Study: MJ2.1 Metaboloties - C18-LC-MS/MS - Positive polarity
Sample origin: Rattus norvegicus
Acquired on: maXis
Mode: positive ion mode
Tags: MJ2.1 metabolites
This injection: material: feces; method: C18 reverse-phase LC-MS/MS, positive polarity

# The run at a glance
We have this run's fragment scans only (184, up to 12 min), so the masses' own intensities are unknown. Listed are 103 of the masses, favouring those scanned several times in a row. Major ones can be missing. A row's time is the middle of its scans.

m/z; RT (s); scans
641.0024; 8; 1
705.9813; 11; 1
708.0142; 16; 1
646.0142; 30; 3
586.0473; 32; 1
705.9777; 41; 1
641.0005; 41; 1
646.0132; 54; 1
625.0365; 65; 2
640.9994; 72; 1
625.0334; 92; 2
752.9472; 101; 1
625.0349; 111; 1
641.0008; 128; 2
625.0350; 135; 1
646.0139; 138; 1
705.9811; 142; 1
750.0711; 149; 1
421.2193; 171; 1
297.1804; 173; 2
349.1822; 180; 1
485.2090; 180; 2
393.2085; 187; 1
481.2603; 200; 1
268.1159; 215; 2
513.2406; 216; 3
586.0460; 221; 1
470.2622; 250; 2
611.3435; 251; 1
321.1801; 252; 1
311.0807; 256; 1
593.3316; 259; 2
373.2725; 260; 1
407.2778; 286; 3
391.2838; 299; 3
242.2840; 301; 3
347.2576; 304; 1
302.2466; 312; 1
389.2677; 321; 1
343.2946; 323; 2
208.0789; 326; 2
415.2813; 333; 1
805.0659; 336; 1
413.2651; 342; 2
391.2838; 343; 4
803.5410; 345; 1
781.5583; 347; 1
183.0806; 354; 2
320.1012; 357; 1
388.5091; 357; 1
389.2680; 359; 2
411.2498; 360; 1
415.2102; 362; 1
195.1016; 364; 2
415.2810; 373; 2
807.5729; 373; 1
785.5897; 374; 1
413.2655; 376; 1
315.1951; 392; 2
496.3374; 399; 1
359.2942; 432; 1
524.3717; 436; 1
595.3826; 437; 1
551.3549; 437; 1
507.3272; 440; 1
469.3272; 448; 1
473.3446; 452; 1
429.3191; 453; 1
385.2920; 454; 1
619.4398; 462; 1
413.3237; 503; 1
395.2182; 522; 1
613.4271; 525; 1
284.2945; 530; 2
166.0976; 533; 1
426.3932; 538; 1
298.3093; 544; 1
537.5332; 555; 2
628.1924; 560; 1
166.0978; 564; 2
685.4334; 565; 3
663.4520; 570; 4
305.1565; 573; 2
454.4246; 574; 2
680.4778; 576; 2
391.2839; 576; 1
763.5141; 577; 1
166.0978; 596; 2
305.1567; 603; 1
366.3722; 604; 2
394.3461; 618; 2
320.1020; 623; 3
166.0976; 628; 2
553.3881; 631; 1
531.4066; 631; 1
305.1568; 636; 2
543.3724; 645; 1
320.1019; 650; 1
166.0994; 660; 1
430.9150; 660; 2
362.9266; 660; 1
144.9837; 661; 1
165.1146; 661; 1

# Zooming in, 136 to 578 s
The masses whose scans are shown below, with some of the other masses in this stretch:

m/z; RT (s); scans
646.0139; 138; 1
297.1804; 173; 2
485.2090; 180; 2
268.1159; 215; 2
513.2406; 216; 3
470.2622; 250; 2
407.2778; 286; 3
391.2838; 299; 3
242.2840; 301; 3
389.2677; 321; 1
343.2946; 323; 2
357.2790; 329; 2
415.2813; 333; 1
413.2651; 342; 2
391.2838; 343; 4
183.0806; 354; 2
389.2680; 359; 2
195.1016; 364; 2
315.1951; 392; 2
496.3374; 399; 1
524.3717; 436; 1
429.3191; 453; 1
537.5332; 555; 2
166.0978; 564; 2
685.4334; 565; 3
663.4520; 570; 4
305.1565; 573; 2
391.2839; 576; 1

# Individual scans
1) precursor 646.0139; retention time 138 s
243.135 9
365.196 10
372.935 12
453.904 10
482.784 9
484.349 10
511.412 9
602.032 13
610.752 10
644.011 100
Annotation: Likely inorganic or metal-containing ion. Confidence 0.65.

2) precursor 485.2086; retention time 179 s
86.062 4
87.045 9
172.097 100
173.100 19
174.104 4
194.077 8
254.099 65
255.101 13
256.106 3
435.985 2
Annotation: Ion formula probably C20H34N2NaO10+. Confidence 0.89.
Peak formulas, by exact mass: 87.045 = C4H7O2+ | 172.097 = C8H14NO3+ | 254.099 = C10H17NNaO5+

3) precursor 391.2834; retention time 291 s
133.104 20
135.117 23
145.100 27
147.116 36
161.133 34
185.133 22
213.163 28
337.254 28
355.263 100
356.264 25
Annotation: Composition C24H39O4+; not identified further. Confidence 1.00. Likely class: Steroids and steroid derivatives.
Peak formulas, by exact mass: 135.117 = C10H15+ | 145.100 = C11H13+ | 147.116 = C11H15+ | 161.133 = C12H17+ | 185.133 = C14H17+ | 337.254 = C24H33O+ (loss of 3 H2O) | 355.263 = C24H35O2+ (loss of 2 H2O)

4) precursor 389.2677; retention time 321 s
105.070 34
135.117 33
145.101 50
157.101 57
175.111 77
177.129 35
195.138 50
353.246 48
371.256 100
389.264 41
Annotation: Composition C24H37O4+; not identified further. Confidence 0.99.
Peak formulas, by exact mass: 105.070 = C8H9+ | 135.117 = C10H15+ | 145.101 = C11H13+ | 157.101 = C12H13+ | 175.111 = C12H15O+ | 195.138 = C12H19O2+ | 353.246 = C24H33O2+ (loss of 2 H2O) | 371.256 = C24H35O3+ (loss of H2O) | 389.264 = precursor

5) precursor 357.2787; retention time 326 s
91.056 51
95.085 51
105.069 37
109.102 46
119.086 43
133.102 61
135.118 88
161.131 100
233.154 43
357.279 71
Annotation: Composition C24H37O2+; not identified further.

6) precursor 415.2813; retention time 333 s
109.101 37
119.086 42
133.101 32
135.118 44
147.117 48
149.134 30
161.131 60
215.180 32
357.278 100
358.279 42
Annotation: [M+Na]+ of C24H40O4: ChenoDeoxyCholic acid, CC(CCC(=O)O)C1CCC2C3C(O)CC4CC(O)CCC4(C)C3CCC12C, or an isomer much like it. Confidence 0.91. Likely class: Steroids and steroid derivatives.
Peak formulas, by exact mass: 109.101 = C8H13+ | 119.086 = C9H11+ | 133.101 = C10H13+ | 147.117 = C11H15+ | 215.180 = C16H23+

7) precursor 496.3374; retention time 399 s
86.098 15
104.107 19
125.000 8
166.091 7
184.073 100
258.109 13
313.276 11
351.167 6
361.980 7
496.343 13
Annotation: lysophosphatidylcholine; LPC 16:0; C24H50NO7P; [M+H]+.
Peak formulas, by exact mass: 104.107 = C5H14NO+ | 125.000 = C2H6O4P+ | 184.073 = C5H15NO4P+ | 258.109 = C8H21NO6P+ | 313.276 = C22H35N+• | 496.343 = precursor

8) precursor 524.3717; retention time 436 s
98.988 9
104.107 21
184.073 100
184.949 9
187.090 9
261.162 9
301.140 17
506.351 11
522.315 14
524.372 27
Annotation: [M+H]+ of LPC 18:0, C26H54NO7P (rule-based lipid annotation).
Peak formulas, by exact mass: 104.107 = C5H14NO+ | 184.073 = C5H15NO4P+ | 261.162 = C13H26O3P+ | 301.140 = C11H26O7P+ | 524.372 = precursor

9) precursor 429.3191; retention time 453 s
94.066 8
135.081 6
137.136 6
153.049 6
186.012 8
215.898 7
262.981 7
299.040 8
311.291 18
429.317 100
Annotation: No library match. Formula: undetermined. Fragments with one fitting formula: 135.081 C9H11O+.

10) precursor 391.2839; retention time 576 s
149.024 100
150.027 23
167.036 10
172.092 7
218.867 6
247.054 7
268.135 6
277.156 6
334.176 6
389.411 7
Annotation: Composition C24H39O4+; not identified further. Confidence 1.00.
Peak formulas, by exact mass: 149.024 = C8H5O3+

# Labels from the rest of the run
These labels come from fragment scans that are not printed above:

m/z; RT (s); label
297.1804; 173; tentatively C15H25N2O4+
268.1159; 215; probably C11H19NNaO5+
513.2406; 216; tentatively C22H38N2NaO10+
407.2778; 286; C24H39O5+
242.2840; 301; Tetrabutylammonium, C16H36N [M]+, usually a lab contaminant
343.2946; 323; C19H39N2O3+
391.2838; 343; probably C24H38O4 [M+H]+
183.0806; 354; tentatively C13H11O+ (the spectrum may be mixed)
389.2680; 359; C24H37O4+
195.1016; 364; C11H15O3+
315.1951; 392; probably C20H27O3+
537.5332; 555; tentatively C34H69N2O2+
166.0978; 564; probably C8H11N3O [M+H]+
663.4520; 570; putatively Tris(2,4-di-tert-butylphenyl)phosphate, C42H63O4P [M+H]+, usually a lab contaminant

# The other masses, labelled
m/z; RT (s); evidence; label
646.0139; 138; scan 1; probably an inorganic or metal-containing ion
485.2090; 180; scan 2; tentatively C20H34N2NaO10+
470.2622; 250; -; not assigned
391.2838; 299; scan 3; C24H39O4+
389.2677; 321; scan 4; C24H37O4+
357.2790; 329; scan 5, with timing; probably [M+H-2H2O]+ of the molecule that gives 415.2813 (ChenoDeoxyCholic acid or an isomer)
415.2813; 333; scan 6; ChenoDeoxyCholic acid or an isomer, C24H40O4 [M+Na]+
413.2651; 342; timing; probably [M+Na]+ of the molecule that gives 391.2838 (C24H38O4)
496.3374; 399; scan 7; LPC 16:0, C24H50NO7P [M+H]+
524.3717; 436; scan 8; LPC 18:0, C26H54NO7P [M+H]+
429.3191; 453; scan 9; not assigned
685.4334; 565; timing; probably [M+Na]+ of the molecule that gives 663.4520 (putatively Tris(2,4-di-tert-butylphenyl)phosphate), usually a lab contaminant
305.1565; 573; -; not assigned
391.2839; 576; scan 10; C24H39O4+

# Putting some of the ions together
- At 333 s, 2 masses probably come from one molecule, ChenoDeoxyCholic acid or an isomer (C24H40O4): 415.2813 [M+Na]+ and 357.2790 [M+H-2H2O]+.
- At 343 s, 2 masses probably come from one molecule, C24H38O4: 391.2838 [M+H]+ and 413.2651 [M+Na]+.
- At 570 s, 2 masses probably come from one molecule, putatively Tris(2,4-di-tert-butylphenyl)phosphate (C42H63O4P), usually a lab contaminant: 663.4520 [M+H]+ and 685.4334 [M+Na]+.